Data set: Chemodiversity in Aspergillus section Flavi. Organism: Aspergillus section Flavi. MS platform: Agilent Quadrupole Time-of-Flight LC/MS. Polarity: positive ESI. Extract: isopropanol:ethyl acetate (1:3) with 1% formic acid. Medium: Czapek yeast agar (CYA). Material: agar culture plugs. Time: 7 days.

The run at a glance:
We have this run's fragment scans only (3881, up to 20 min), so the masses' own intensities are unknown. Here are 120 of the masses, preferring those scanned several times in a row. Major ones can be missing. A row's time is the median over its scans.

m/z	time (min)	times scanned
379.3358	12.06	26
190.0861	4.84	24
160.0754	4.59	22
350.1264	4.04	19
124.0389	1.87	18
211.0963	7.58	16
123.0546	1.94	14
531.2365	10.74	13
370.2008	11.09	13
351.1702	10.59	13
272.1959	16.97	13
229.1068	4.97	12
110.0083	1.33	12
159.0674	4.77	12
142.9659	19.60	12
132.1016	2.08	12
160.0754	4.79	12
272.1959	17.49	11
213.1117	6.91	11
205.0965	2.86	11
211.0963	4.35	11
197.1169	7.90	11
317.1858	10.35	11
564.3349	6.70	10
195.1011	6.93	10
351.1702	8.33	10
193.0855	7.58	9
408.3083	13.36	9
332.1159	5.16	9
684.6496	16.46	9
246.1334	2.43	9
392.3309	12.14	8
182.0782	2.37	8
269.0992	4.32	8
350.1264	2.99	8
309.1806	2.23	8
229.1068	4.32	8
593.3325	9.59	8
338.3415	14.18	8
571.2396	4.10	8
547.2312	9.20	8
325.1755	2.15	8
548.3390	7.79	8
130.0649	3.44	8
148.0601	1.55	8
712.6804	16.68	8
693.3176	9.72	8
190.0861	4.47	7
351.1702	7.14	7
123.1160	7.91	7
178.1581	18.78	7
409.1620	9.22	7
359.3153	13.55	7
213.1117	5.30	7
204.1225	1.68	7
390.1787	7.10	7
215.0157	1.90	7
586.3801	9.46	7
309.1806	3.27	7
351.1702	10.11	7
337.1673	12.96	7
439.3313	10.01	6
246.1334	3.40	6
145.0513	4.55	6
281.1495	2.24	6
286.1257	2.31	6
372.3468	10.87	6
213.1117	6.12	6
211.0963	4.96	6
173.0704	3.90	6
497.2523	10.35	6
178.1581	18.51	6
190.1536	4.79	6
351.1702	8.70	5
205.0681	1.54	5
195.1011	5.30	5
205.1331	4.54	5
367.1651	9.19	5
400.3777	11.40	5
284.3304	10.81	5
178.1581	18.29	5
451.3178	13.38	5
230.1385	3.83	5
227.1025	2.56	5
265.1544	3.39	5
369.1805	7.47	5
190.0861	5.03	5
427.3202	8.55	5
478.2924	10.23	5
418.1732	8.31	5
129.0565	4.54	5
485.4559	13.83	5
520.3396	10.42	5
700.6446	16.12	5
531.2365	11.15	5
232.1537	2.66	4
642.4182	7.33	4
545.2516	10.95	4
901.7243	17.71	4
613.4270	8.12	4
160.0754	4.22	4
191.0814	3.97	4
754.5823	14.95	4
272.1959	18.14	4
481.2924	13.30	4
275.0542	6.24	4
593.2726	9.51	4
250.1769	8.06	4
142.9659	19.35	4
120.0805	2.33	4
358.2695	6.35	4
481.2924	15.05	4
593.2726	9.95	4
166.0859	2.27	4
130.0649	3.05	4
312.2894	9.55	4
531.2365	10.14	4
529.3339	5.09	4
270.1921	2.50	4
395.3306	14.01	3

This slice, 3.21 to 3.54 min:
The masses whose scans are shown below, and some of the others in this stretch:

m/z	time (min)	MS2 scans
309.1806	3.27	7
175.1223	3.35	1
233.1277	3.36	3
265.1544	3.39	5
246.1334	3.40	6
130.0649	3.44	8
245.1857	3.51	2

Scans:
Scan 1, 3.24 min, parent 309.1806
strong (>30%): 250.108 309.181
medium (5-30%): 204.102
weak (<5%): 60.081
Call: Ion C16H25N2O4+, likely [M]+ of C16H25N2O4; structure open.
Annotated peaks: 204.102 C12H14NO2+ | 250.108 C13H16NO4+ loss of C3H9N | 309.181 C16H25N2O4+ precursor
Chance of each structure for C16H25N2O4 [M]+: C[N+](C)(C)CC(O)CC(=O)NC(Cc1ccccc1)C(=O)O (in silico), p=21% | other, p=79%

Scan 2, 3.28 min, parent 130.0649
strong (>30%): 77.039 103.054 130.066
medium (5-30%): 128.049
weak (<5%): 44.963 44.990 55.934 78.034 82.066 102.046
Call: The ion is C9H8N+.
Annotated peaks: 77.039 C6H5+ loss of C3H3N | 103.054 C8H7+ loss of HCN | 130.066 C9H8N+ precursor

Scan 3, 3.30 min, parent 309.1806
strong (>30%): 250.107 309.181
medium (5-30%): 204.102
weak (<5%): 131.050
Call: Ion C16H25N2O4+, likely [M]+ of C16H25N2O4; structure open.
Annotated peaks: 204.102 C12H14NO2+ | 250.107 C13H16NO4+ loss of C3H9N | 309.181 C16H25N2O4+ precursor
Chance of each structure for C16H25N2O4 [M]+: C[N+](C)(C)CC(O)CC(=O)NC(Cc1ccccc1)C(=O)O (in silico), p=21% | other, p=79%

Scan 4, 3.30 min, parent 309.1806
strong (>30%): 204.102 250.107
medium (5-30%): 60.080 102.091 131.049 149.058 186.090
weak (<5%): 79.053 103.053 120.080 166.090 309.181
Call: Ion C16H25N2O4+, likely [M]+ of C16H25N2O4; structure open.
Annotated peaks: 60.080 C3H10N+ | 102.091 C5H12NO+ | 131.049 C9H7O+ | 204.102 C12H14NO2+ | 250.107 C13H16NO4+ loss of C3H9N | 309.181 C16H25N2O4+ precursor
Chance of each structure for C16H25N2O4 [M]+: C[N+](C)(C)CC(O)CC(=O)NC(Cc1ccccc1)C(=O)O (in silico), p=21% | other, p=79%

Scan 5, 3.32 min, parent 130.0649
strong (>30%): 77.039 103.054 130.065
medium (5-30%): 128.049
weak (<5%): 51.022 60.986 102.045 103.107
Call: The ion is C9H8N+. Possibly formed in the source.
Annotated peaks: 51.022 C4H3+ loss of C5H5N | 77.039 C6H5+ loss of C3H3N | 103.054 C8H7+ loss of HCN | 130.065 C9H8N+ precursor

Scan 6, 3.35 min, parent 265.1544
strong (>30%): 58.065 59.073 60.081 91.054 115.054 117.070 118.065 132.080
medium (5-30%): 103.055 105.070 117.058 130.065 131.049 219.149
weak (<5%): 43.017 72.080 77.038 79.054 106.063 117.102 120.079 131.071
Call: The ion is C14H21N2O3+.
Annotated peaks: 58.065 C3H8N+ | 60.081 C3H10N+ | 91.054 C7H7+ | 103.055 C8H7+ | 105.070 C8H9+ | 115.054 C9H7+ | 117.070 C9H9+ | 118.065 C8H8N+ | 130.065 C9H8N+ | 131.049 C9H7O+ | 132.080 C9H10N+ | 219.149 C13H19N2O+ loss of CH2O2
Chance of each structure for C14H21N2O3 [M]+: C[N+](C)(C)CC(=O)NC(Cc1ccccc1)C(=O)O (in silico), p=22% | other, p=78%

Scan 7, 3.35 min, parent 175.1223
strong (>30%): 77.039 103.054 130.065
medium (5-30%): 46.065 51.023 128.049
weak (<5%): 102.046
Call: [M+H]+, C11H14N2, CN(C)Cc1c[nH]c2ccccc12, Gramine [level 2].
Annotated peaks: 46.065 C2H8N+ | 51.023 C4H3+ | 77.039 C6H5+ phenyl | 103.054 C8H7+ loss of C3H8N2 | 130.065 C9H8N+ indolylmethyl (quinolinium)

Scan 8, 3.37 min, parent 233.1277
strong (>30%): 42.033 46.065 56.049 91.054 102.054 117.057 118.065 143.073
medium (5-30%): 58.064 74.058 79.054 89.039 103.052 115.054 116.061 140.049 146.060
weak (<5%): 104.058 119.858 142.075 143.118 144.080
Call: Tentatively 2-(dimethylamino)-3-(1H-indol-3-yl)propanoic acid, CN(C)C(Cc1c[nH]c2ccccc12)C(=O)O (C13H16N2O2, [M+H]+).
Annotated peaks: 42.033 C2H4N+ | 46.065 C2H8N+ | 56.049 C3H6N+ | 79.054 C6H7+ | 89.039 C7H5+ | 91.054 C7H7+ | 102.054 C4H8NO2+ | 115.054 C9H7+ | 116.061 C9H8+• | 117.057 C8H7N+• | 118.065 C8H8N+ | 140.049 C10H6N+ | 143.073 C10H9N+• | 146.060 C9H8NO+ loss of C4H9NO
Chance of each structure for C13H16N2O2 [M+H]+: 2-(dimethylamino)-3-(1H-indol-3-yl)propanoic acid, CN(C)C(Cc1c[nH]c2ccccc12)C(=O)O, p=67% | other, p=33%

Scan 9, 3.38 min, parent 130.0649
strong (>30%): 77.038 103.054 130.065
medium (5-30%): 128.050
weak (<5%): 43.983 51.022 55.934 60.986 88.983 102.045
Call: The ion is C9H8N+. Possibly formed in the source.
Annotated peaks: 77.038 C6H5+ loss of C3H3N | 103.054 C8H7+ loss of HCN | 130.065 C9H8N+ precursor

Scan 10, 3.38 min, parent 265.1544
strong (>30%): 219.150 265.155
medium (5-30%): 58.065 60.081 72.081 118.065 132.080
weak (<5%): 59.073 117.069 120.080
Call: Tentative composition C14H21N2O3+. Likely class: Carboxylic acids and derivatives.
Annotated peaks: 58.065 C3H8N+ | 60.081 C3H10N+ | 72.081 C4H10N+ | 117.069 C9H9+ | 118.065 C8H8N+ | 132.080 C9H10N+ | 219.150 C13H19N2O+ loss of CH2O2 | 265.155 C14H21N2O3+ precursor
Chance of each structure for C14H21N2O3 [M]+: C[N+](C)(C)CC(=O)NC(Cc1ccccc1)C(=O)O (in silico), p=22% | other, p=78%

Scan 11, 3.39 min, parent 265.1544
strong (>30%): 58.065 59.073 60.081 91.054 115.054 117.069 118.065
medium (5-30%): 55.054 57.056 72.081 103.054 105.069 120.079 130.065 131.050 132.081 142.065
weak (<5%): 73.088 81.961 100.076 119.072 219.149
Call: The ion is C14H21N2O3+.
Annotated peaks: 55.054 C4H7+ | 58.065 C3H8N+ | 60.081 C3H10N+ | 72.081 C4H10N+ | 91.054 C7H7+ | 100.076 C5H10NO+ | 103.054 C8H7+ | 105.069 C8H9+ | 115.054 C9H7+ | 117.069 C9H9+ | 118.065 C8H8N+ | 130.065 C9H8N+ | 131.050 C9H7O+ | 132.081 C9H10N+ | 142.065 C10H8N+ | 219.149 C13H19N2O+ loss of CH2O2
Chance of each structure for C14H21N2O3 [M]+: C[N+](C)(C)CC(=O)NC(Cc1ccccc1)C(=O)O (in silico), p=22% | other, p=78%

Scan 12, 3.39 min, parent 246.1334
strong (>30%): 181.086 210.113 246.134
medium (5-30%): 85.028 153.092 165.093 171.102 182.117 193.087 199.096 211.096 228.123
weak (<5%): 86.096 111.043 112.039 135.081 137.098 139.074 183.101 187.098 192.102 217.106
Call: Ion C11H20NO5+, likely [M+H]+ of C11H19NO5; structure open.
Annotated peaks: 85.028 C4H5O2+ | 86.096 C5H12N+ | 111.043 C6H7O2+ | 112.039 C5H6NO2+ | 135.081 C9H11O+ | 153.092 C9H13O2+ loss of C2H7NO3 | 171.102 C9H15O3+ loss of C2H5NO2 | 181.086 C10H13O3+ | 182.117 C10H16NO2+ loss of CH2O2 + H2O | 183.101 C10H15O3+ loss of CH5NO2 | 192.102 C11H14NO2+ loss of 3 H2O | 193.087 C11H13O3+ loss of 2 H2O + NH3 | 199.096 C10H15O4+ loss of CH5NO | 210.113 C11H16NO3+ loss of 2 H2O | 211.096 C11H15O4+ loss of H2O + NH3 | 217.106 C10H17O5+ loss of CH3N | 228.123 C11H18NO4+ loss of H2O | 246.134 C11H20NO5+ precursor

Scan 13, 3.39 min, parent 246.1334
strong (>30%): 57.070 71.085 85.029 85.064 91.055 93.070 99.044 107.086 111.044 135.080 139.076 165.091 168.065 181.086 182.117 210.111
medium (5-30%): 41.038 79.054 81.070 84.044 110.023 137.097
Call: Tentative composition C11H20NO5+.
Annotated peaks: 41.038 C3H5+ | 57.070 C4H9+ | 71.085 C5H11+ | 79.054 C6H7+ | 81.070 C6H9+ | 84.044 C4H6NO+ | 85.029 C4H5O2+ | 85.064 C5H9O+ | 91.055 C7H7+ | 93.070 C7H9+ | 99.044 C5H7O2+ | 107.086 C8H11+ | 110.023 C5H4NO2+ | 111.044 C6H7O2+ | 135.080 C9H11O+ | 137.097 C9H13O+ | 139.076 C8H11O2+ | 165.091 C10H13O2+ | 168.065 C8H10NO3+ | 181.086 C10H13O3+ | 182.117 C10H16NO2+ loss of CH2O2 + H2O | 210.111 C11H16NO3+ loss of 2 H2O

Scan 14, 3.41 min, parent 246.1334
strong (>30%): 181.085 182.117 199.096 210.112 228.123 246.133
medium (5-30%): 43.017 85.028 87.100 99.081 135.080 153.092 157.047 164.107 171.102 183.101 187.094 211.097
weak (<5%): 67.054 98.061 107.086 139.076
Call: Ion C11H20NO5+, likely [M+H]+ of C11H19NO5; structure open.
Annotated peaks: 43.017 C2H3O+ | 67.054 C5H7+ | 85.028 C4H5O2+ | 98.061 C5H8NO+ | 99.081 C6H11O+ | 107.086 C8H11+ | 135.080 C9H11O+ | 139.076 C8H11O2+ | 164.107 C10H14NO+ | 171.102 C9H15O3+ loss of C2H5NO2 | 181.085 C10H13O3+ | 182.117 C10H16NO2+ loss of CH2O2 + H2O | 183.101 C10H15O3+ loss of CH5NO2 | 199.096 C10H15O4+ loss of CH5NO | 210.112 C11H16NO3+ loss of 2 H2O | 211.097 C11H15O4+ loss of H2O + NH3 | 228.123 C11H18NO4+ loss of H2O | 246.133 C11H20NO5+ precursor

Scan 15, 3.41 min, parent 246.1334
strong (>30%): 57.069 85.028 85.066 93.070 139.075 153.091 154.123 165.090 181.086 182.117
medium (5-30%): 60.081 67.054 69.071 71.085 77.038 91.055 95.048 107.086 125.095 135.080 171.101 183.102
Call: Level 3: CAR 4:1;O | C11H19NO5 | [M+H]+. The places of the oxygens and of any double bond are not determined.
Annotated peaks: 57.069 C4H9+ | 60.081 C3H10N+ | 67.054 C5H7+ | 69.071 C5H9+ | 71.085 C5H11+ | 77.038 C6H5+ | 85.028 C4H5O2+ | 91.055 C7H7+ | 93.070 C7H9+ | 95.048 C6H7O+ | 107.086 C8H11+ | 125.095 C8H13O+ | 135.080 C9H11O+ | 139.075 C8H11O2+ | 153.091 C9H13O2+ loss of C2H7NO3 | 154.123 C9H16NO+ loss of C2H4O4 | 165.090 C10H13O2+ | 171.101 C9H15O3+ loss of C2H5NO2 | 181.086 C10H13O3+ | 182.117 C10H16NO2+ loss of CH2O2 + H2O | 183.102 C10H15O3+ loss of CH5NO2

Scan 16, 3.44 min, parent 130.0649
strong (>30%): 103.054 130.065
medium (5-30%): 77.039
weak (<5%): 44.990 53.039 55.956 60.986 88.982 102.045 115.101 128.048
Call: The ion is C9H8N+.
Annotated peaks: 77.039 C6H5+ loss of C3H3N | 103.054 C8H7+ loss of HCN | 130.065 C9H8N+ precursor

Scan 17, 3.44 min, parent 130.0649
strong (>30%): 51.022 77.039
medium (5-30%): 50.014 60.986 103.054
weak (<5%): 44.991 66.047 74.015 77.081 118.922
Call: The ion is C9H8N+.
Annotated peaks: 51.022 C4H3+ loss of C5H5N | 77.039 C6H5+ loss of C3H3N | 103.054 C8H7+ loss of HCN

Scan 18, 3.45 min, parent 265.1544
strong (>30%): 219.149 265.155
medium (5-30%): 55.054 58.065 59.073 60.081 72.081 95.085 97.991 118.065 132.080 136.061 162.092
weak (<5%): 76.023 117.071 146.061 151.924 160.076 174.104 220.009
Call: Tentative composition C14H21N2O3+.
Annotated peaks: 55.054 C4H7+ | 58.065 C3H8N+ | 60.081 C3H10N+ | 72.081 C4H10N+ | 95.085 C7H11+ | 118.065 C8H8N+ | 132.080 C9H10N+ | 160.076 C10H10NO+ | 219.149 C13H19N2O+ loss of CH2O2 | 265.155 C14H21N2O3+ precursor
Chance of each structure for C14H21N2O3 [M]+: C[N+](C)(C)CC(=O)NC(Cc1ccccc1)C(=O)O (in silico), p=22% | other, p=78%

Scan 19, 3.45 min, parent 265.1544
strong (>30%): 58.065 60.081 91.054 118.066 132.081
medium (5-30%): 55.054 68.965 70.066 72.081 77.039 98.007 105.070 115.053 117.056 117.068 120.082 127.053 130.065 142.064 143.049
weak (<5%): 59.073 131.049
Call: The ion is C14H21N2O3+.
Annotated peaks: 55.054 C4H7+ | 58.065 C3H8N+ | 60.081 C3H10N+ | 70.066 C4H8N+ | 72.081 C4H10N+ | 77.039 C6H5+ | 91.054 C7H7+ | 105.070 C8H9+ | 115.053 C9H7+ | 117.056 C8H7N+• | 130.065 C9H8N+ | 131.049 C9H7O+ | 132.081 C9H10N+ | 142.064 C10H8N+ | 143.049 C10H7O+
Chance of each structure for C14H21N2O3 [M]+: C[N+](C)(C)CC(=O)NC(Cc1ccccc1)C(=O)O (in silico), p=22% | other, p=78%

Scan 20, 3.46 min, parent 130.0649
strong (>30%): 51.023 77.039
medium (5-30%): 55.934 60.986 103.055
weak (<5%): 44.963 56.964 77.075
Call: The ion is C9H8N+.
Annotated peaks: 51.023 C4H3+ loss of C5H5N | 77.039 C6H5+ loss of C3H3N | 103.055 C8H7+ loss of HCN

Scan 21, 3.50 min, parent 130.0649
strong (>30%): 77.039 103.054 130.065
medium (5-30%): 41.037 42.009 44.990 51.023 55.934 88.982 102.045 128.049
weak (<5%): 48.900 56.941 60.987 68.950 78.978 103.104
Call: The ion is C9H8N+.
Annotated peaks: 41.037 C3H5+ loss of C6H3N | 51.023 C4H3+ loss of C5H5N | 77.039 C6H5+ loss of C3H3N | 102.045 C8H6+• | 103.054 C8H7+ loss of HCN | 130.065 C9H8N+ precursor

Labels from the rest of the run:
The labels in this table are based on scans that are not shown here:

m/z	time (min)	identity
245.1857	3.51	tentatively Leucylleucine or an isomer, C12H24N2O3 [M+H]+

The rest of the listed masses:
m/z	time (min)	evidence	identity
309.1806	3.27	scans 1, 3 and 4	probably C16H25N2O4 [M]+
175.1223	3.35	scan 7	putatively Gramine, C11H14N2 [M+H]+
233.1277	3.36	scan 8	tentatively 2-(dimethylamino)-3-(1H-indol-3-yl)propanoic acid, C13H16N2O2 [M+H]+
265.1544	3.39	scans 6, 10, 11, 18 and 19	C14H21N2O3+
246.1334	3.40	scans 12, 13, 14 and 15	CAR 4:1;O, C11H19NO5 [M+H]+
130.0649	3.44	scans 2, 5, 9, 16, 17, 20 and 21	C9H8N+